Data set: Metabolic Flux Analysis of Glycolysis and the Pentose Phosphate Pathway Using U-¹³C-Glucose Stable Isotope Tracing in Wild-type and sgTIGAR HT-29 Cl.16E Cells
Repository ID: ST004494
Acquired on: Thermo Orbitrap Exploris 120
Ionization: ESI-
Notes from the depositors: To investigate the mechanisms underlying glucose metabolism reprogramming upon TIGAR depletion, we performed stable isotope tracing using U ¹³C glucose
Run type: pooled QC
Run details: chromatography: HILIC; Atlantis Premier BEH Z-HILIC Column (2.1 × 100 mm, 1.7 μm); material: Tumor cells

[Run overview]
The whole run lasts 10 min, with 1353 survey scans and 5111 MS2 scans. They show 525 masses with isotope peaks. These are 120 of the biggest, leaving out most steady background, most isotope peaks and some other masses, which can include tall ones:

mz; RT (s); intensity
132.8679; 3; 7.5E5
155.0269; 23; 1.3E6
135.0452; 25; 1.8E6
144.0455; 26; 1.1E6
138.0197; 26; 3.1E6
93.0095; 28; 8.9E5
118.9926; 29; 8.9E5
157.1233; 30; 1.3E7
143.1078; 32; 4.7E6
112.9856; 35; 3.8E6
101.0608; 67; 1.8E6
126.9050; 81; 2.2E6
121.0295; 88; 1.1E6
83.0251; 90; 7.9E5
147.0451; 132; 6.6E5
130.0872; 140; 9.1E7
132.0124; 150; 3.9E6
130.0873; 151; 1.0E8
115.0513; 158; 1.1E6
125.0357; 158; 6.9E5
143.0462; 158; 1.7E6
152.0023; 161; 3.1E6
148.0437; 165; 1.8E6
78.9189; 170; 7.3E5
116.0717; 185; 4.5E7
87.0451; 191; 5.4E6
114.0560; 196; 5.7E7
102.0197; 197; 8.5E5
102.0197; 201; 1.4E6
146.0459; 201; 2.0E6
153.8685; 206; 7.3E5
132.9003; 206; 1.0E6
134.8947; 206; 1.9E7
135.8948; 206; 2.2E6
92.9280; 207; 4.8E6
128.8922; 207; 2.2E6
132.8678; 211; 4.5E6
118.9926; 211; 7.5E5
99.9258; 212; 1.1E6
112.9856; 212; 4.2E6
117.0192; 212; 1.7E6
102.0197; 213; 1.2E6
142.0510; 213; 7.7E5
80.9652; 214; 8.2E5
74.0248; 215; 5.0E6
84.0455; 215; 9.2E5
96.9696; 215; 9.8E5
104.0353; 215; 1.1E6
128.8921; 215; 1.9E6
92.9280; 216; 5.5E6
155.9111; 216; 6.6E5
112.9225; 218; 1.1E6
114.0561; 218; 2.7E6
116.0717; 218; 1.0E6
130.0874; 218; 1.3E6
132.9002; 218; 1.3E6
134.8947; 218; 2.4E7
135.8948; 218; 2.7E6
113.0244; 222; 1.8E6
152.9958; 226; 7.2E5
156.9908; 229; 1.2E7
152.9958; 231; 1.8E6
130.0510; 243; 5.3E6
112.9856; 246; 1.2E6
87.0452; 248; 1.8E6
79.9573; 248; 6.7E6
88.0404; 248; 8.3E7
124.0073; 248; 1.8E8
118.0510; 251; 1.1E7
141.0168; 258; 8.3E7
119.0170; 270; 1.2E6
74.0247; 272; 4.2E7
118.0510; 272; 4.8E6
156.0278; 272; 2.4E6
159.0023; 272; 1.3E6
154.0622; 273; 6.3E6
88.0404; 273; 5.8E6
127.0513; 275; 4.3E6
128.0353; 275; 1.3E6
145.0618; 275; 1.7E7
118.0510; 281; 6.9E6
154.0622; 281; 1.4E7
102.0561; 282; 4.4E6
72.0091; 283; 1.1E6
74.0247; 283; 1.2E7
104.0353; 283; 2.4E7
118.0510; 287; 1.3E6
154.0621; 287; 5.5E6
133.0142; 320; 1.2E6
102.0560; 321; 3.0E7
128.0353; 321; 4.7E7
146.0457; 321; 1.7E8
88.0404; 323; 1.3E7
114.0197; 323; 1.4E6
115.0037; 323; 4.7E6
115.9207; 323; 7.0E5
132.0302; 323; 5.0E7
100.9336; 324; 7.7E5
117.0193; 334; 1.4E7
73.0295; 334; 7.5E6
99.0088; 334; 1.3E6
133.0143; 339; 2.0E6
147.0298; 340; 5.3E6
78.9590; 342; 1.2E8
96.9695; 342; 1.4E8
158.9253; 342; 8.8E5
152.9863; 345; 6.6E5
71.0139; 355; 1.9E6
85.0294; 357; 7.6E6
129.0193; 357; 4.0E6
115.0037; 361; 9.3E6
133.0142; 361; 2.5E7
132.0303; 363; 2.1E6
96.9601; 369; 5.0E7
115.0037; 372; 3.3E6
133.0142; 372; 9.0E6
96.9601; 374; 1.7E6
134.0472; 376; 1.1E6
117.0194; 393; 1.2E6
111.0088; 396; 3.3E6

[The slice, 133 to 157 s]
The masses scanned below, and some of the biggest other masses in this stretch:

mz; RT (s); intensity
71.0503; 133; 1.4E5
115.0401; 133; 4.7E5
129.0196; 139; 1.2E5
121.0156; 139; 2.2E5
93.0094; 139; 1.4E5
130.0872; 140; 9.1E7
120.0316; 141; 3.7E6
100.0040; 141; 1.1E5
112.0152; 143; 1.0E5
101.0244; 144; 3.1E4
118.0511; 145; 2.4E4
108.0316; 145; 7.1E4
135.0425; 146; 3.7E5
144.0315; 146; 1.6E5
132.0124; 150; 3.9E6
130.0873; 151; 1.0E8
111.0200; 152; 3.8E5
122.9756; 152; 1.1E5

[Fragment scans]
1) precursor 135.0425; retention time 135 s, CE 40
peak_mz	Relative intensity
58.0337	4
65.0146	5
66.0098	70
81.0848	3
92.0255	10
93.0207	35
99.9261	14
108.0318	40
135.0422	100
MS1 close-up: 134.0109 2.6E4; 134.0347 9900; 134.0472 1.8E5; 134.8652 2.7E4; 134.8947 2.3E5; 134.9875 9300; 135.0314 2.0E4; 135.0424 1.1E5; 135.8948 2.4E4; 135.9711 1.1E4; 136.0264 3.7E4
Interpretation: C4H3N6-; most likely C4H4N6 as [M-H]-. No structure assigned.

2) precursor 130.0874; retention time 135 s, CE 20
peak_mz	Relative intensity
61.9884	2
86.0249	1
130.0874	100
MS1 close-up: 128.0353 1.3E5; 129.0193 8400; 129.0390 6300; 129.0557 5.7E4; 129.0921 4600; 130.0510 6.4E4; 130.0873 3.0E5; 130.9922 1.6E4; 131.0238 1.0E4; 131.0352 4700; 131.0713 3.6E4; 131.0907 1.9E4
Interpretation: The ion is C6H12NO2-. A better scan would help confirm this.

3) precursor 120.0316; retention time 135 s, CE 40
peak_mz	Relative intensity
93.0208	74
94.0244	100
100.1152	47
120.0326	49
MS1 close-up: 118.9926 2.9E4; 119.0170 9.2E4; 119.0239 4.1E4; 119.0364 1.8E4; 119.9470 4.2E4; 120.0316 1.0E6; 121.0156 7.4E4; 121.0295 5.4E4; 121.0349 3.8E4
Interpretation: C4H2N5-; most likely C4H3N5 as [M-H]-. No structure assigned. Some main peaks are unassigned, so the spectrum may be mixed.

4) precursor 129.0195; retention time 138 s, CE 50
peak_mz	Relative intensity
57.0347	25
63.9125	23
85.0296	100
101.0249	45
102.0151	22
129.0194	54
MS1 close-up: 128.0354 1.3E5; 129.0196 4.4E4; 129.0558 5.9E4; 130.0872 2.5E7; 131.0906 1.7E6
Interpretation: The ion is C5H5O4-.
Assigned peaks: m/z 129.0194 C5H5O4- precursor; m/z 101.0249 C4H5O3- loss of CO; m/z 85.0296 C4H5O2- loss of CO2; m/z 57.0347 C3H5O- loss of C2O3

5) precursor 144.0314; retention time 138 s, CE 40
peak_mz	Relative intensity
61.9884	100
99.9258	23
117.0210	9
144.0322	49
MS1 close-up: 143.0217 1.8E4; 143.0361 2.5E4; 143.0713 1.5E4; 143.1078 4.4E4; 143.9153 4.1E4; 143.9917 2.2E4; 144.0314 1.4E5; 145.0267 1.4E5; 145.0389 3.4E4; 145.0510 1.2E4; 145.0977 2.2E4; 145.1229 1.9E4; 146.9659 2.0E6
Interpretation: Ion formula probably C6H2N5-. Some main peaks are unassigned, so the spectrum may be mixed.

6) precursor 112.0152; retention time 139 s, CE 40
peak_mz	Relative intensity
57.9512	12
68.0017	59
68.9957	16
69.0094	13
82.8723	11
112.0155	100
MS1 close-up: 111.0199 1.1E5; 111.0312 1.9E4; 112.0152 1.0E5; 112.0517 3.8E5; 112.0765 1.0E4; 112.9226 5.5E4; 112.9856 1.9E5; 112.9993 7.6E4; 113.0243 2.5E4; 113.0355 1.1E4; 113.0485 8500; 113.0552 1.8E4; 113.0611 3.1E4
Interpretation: C3H2N3O2-; most likely C3H3N3O2 as [M-H]-. No structure assigned.
Assigned peaks: m/z 112.0155 C3H2N3O2- precursor; m/z 69.0094 C2HN2O- loss of HNCO; m/z 68.0017 C2N2O-•
Candidates for C3H3N3O2 [M-H]-, with the chance of each: Nitroimidazole, O=[N+]([O-])c1ncc[nH]1, p=0.34; 2H-1,2,4-triazine-3,5-dione, O=c1cn[nH]c(=O)[nH]1, p=0.03; 5-nitro-1H-imidazole, O=[N+]([O-])c1cnc[nH]1, p=0.03; not listed, p=0.60

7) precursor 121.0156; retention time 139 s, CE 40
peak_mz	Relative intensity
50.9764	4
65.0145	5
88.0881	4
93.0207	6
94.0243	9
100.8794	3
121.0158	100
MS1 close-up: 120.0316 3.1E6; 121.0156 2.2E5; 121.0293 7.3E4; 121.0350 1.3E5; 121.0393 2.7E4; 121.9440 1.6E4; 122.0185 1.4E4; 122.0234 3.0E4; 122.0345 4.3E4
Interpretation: Ion formula probably C4HN4O-. The spectrum may be mixed.

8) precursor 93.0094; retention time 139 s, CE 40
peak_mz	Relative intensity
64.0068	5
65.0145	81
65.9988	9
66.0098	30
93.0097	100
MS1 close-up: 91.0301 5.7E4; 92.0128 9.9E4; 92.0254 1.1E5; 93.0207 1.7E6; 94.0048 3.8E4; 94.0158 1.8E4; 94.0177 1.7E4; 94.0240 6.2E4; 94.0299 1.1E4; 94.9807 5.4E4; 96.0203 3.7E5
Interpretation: C4HN2O-; most likely C4H2N2O as [M-H]-. No structure assigned.
Assigned peaks: m/z 93.0097 C4HN2O- precursor; m/z 65.9988 C3NO- loss of HCN; m/z 65.0145 C3HN2- loss of CO
Candidates for C4H2N2O [M-H]-, with the chance of each: 2-(hydroxymethylidene)propanedinitrile, N#CC(C#N)=CO, p=0.23; not listed, p=0.77

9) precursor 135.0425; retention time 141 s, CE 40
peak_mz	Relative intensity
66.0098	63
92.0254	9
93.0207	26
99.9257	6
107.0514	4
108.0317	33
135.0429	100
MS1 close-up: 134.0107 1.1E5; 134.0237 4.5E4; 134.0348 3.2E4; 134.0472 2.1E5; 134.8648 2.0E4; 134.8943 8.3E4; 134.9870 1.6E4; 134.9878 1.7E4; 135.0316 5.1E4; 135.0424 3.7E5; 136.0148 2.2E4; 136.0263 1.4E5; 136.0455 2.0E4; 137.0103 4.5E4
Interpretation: C4H3N6-; most likely C4H4N6 as [M-H]-. No structure assigned.

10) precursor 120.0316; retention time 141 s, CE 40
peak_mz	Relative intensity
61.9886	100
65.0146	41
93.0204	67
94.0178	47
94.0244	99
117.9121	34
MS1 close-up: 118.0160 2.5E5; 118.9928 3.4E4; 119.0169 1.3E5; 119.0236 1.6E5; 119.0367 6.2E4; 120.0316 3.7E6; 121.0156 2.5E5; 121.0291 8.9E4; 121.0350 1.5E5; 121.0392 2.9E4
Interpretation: Ion formula probably C4H2N5-. Some main peaks are unassigned, so the spectrum may be mixed.

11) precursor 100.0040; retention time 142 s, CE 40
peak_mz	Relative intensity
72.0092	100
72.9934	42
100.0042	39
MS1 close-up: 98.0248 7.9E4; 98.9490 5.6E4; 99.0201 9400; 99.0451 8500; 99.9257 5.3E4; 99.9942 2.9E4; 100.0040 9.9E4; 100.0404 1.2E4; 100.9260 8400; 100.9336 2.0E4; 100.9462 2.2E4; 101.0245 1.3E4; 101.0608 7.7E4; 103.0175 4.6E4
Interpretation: Ion formula probably C3H2NO3-.
Assigned peaks: m/z 100.0042 C3H2NO3- precursor; m/z 72.9934 C2HO3- loss of HCN; m/z 72.0092 C2H2NO2- loss of CO

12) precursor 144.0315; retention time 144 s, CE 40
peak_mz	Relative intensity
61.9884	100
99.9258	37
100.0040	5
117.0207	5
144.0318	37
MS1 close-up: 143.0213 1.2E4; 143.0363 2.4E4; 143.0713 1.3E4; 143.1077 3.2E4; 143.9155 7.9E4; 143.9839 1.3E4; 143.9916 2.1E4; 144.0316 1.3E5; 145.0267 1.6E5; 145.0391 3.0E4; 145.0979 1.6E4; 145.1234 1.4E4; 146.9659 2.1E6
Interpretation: Ion formula probably C6H2N5-. Some main peaks are unassigned, so the spectrum may be mixed. The spectrum may be mixed.

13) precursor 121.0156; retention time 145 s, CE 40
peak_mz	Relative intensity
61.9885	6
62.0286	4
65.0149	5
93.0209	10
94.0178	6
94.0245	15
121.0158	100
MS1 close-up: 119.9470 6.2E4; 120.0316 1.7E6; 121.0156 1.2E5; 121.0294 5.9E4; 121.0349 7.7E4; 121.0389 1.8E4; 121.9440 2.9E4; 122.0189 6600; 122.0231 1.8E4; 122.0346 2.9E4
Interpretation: Ion formula probably C4HN4O-. The spectrum may be mixed.

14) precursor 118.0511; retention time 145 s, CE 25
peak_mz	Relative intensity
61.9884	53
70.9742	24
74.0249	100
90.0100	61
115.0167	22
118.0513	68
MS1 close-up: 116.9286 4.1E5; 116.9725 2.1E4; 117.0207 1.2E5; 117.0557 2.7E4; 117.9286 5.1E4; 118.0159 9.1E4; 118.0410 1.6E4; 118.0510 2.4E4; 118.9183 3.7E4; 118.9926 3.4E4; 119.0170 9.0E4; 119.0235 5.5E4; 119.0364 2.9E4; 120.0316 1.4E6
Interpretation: The ion is C4H8NO3-.
Assigned peaks: m/z 118.0513 C4H8NO3- precursor; m/z 74.0249 C2H4NO2- loss of C2H4O

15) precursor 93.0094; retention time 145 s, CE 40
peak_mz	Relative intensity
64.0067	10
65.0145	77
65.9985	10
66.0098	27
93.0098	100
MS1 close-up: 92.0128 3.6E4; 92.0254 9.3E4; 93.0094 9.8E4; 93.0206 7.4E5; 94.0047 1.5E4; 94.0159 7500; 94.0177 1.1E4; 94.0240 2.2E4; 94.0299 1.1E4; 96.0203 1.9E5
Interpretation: C4HN2O-; most likely C4H2N2O as [M-H]-. No structure assigned.
Assigned peaks: m/z 93.0098 C4HN2O- precursor; m/z 65.9985 C3NO- loss of HCN; m/z 65.0145 C3HN2- loss of CO; m/z 64.0067 C3N2-•
Candidates for C4H2N2O [M-H]-, with the chance of each: 2-(hydroxymethylidene)propanedinitrile, N#CC(C#N)=CO, p=0.23; not listed, p=0.77

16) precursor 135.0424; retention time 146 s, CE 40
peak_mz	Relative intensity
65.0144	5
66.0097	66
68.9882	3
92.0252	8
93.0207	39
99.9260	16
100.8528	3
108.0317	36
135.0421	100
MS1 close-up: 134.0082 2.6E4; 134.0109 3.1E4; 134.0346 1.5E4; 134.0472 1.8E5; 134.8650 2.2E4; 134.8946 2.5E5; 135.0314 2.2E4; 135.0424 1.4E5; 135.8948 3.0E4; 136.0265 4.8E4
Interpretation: C4H3N6-; most likely C4H4N6 as [M-H]-. No structure assigned.

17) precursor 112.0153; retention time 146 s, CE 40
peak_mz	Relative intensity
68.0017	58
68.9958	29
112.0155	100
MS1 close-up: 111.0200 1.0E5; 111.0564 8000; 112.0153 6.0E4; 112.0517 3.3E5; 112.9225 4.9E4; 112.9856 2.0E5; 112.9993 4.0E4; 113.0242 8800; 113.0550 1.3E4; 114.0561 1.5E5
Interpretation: C3H2N3O2-; most likely C3H3N3O2 as [M-H]-. No structure assigned. The spectrum may be mixed.
Assigned peaks: m/z 112.0155 C3H2N3O2- precursor; m/z 68.0017 C2N2O-•

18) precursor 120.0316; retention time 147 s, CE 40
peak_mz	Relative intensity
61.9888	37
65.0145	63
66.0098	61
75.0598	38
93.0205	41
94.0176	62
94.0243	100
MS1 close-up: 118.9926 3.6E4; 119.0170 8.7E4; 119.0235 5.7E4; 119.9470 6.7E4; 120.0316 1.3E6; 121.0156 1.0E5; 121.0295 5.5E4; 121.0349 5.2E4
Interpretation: Ion formula probably C4H2N5-. Some main peaks are unassigned, so the spectrum may be mixed.

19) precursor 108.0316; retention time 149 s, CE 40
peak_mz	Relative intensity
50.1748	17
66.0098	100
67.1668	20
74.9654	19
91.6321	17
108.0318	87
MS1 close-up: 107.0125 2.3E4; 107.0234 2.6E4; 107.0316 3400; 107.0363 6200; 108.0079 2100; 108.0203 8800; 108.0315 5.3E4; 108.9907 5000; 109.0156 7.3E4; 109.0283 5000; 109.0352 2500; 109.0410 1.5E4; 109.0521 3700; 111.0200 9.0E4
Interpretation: C3H2N5-; most likely C3H3N5 as [M-H]-. No structure assigned.

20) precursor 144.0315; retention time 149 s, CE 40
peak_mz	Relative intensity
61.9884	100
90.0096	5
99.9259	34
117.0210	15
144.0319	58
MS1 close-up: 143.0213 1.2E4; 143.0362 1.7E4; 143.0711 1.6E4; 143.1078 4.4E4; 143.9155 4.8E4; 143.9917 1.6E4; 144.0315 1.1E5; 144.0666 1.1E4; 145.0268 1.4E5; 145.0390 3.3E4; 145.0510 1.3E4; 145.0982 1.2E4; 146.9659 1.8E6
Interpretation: Ion formula probably C6H2N5-. Some main peaks are unassigned, so the spectrum may be mixed.

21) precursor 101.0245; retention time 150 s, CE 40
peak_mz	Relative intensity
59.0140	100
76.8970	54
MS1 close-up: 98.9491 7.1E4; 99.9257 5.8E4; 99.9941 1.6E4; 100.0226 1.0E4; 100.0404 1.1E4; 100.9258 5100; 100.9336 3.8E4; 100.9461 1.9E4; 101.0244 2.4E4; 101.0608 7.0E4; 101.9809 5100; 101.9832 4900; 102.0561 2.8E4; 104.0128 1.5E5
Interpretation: The ion is C4H5O3-. A better scan would help confirm this. The spectrum may be mixed.
Assigned peaks: m/z 59.0140 C2H3O2- loss of C2H2O

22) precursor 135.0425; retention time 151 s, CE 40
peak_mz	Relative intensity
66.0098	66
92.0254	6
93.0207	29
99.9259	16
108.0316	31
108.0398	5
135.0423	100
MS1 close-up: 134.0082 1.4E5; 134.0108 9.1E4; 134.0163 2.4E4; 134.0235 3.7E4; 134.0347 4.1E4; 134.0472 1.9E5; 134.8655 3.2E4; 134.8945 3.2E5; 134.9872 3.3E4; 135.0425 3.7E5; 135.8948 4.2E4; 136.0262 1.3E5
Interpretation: C4H3N6-; most likely C4H4N6 as [M-H]-. No structure assigned.

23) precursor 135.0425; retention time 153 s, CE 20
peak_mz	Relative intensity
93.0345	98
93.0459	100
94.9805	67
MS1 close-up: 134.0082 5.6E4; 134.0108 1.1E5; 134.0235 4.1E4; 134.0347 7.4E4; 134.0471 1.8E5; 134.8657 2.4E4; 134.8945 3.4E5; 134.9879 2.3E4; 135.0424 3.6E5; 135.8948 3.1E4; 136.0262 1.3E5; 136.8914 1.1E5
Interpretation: Ion formula probably C4H3N6-. Some main peaks are unassigned, so the spectrum may be mixed. The spectrum may be mixed.

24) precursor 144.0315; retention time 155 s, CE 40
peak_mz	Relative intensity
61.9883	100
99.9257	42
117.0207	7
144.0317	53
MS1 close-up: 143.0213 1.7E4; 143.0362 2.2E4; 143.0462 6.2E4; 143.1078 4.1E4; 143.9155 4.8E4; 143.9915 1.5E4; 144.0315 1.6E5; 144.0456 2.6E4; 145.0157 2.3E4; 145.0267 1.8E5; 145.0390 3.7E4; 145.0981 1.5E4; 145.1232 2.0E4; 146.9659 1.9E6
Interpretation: Ion formula probably C6H2N5-. Some main peaks are unassigned, so the spectrum may be mixed.

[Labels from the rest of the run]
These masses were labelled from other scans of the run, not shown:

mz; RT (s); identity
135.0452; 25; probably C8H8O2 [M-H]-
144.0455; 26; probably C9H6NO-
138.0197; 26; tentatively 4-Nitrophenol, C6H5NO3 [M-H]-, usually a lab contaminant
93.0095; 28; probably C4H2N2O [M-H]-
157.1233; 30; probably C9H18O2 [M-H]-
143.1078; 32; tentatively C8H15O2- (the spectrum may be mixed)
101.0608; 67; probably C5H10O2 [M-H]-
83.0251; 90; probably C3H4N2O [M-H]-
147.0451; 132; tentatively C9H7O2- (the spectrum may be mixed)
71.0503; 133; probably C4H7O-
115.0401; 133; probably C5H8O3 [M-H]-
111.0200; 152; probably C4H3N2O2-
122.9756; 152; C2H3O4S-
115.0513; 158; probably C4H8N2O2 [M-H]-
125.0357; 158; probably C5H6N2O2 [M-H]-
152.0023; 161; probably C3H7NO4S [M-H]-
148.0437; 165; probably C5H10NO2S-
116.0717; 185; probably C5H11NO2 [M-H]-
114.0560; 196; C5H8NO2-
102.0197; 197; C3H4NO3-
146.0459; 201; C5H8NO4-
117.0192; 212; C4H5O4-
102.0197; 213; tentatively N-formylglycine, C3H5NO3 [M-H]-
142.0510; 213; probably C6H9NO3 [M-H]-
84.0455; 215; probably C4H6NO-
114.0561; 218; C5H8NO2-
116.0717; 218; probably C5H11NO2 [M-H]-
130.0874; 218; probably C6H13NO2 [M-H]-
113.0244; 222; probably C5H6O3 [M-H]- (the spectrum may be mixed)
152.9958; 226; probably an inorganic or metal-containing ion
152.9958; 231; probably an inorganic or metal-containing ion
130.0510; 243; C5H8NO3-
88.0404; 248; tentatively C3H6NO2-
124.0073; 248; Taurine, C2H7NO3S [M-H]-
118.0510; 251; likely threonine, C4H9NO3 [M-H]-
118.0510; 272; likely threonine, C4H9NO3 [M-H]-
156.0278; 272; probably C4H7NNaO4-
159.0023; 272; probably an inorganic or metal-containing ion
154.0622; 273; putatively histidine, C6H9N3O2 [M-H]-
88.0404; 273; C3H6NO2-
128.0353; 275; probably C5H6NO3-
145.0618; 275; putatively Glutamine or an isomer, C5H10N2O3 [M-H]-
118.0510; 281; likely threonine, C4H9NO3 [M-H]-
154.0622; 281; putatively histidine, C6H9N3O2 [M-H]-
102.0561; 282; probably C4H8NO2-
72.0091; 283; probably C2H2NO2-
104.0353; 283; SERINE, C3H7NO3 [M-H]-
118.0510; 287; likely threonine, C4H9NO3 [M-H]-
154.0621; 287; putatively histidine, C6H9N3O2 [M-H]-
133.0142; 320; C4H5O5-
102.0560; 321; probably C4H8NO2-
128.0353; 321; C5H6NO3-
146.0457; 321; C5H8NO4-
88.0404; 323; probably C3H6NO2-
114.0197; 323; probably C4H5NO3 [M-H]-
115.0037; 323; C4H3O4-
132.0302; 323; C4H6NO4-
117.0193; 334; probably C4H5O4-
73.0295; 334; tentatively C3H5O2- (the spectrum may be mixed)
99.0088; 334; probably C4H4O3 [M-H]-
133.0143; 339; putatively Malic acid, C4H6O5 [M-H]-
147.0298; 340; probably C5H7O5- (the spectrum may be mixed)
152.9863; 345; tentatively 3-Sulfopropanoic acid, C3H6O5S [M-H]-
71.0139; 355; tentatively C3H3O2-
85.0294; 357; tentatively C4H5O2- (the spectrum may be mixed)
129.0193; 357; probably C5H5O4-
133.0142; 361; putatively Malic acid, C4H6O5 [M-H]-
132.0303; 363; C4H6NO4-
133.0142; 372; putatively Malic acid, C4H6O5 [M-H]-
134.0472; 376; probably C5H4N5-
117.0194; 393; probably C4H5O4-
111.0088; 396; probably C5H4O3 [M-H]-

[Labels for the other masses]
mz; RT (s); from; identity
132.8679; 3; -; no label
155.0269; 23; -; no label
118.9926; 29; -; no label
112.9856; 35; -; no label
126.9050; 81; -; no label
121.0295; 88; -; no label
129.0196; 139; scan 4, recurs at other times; C5H5O4- (perhaps background, or a peak's tail)
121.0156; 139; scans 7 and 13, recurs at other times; tentatively C4HN4O- (the spectrum may be mixed) (perhaps background, or a peak's tail)
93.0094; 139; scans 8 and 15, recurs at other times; probably C4H2N2O [M-H]- (perhaps background, or a peak's tail)
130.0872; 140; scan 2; probably C6H12NO2-
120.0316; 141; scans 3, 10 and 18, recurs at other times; probably C4H3N5 [M-H]- (the spectrum may be mixed) (perhaps background, or a peak's tail)
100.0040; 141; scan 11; tentatively C3H2NO3-
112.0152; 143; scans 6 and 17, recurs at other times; probably C3H3N3O2 [M-H]- (perhaps background, or a peak's tail)
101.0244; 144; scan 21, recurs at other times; probably C4H5O3- (the spectrum may be mixed) (perhaps background, or a peak's tail)
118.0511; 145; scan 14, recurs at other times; C4H8NO3- (perhaps background, or a peak's tail)
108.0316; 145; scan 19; probably C3H3N5 [M-H]-
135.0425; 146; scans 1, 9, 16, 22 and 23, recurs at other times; probably C4H4N6 [M-H]- (perhaps background, or a peak's tail)
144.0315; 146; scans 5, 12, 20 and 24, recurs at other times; tentatively C6H2N5- (the spectrum may be mixed) (perhaps background, or a peak's tail)
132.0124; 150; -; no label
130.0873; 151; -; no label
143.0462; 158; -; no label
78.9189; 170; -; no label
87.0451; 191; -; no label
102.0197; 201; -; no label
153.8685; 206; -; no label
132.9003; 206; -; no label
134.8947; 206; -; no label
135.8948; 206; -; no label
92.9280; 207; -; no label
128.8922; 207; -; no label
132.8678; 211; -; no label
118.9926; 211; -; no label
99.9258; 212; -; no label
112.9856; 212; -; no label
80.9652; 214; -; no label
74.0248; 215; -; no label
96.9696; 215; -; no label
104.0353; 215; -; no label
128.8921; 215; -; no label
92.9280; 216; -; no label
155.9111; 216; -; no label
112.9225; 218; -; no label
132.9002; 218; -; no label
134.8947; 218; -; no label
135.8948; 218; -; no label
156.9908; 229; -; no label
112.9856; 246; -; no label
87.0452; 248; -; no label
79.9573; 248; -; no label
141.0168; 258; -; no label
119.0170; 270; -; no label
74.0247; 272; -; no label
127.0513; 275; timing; probably [M-H-H2O]- of the molecule that gives 145.0618 (putatively Glutamine or an isomer)
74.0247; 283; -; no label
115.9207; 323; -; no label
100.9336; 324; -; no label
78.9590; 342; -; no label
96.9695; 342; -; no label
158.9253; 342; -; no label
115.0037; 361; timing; probably [M-H-H2O]- of the molecule that gives 133.0142 (putatively Malic acid)
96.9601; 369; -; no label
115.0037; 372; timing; probably [M-H-H2O]- of the molecule that gives 133.0142 (putatively Malic acid)
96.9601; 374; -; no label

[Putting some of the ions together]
- At 275 s, 2 masses probably come from one molecule, putatively Glutamine or an isomer (C5H10N2O3): 145.0618 [M-H]- and 127.0513 [M-H-H2O]-.
- At 361 s, 2 masses probably come from one molecule, putatively Malic acid (C4H6O5): 133.0142 [M-H]- and 115.0037 [M-H-H2O]-.
- At 372 s, 2 masses probably come from one molecule, putatively Malic acid (C4H6O5): 133.0142 [M-H]- and 115.0037 [M-H-H2O]-.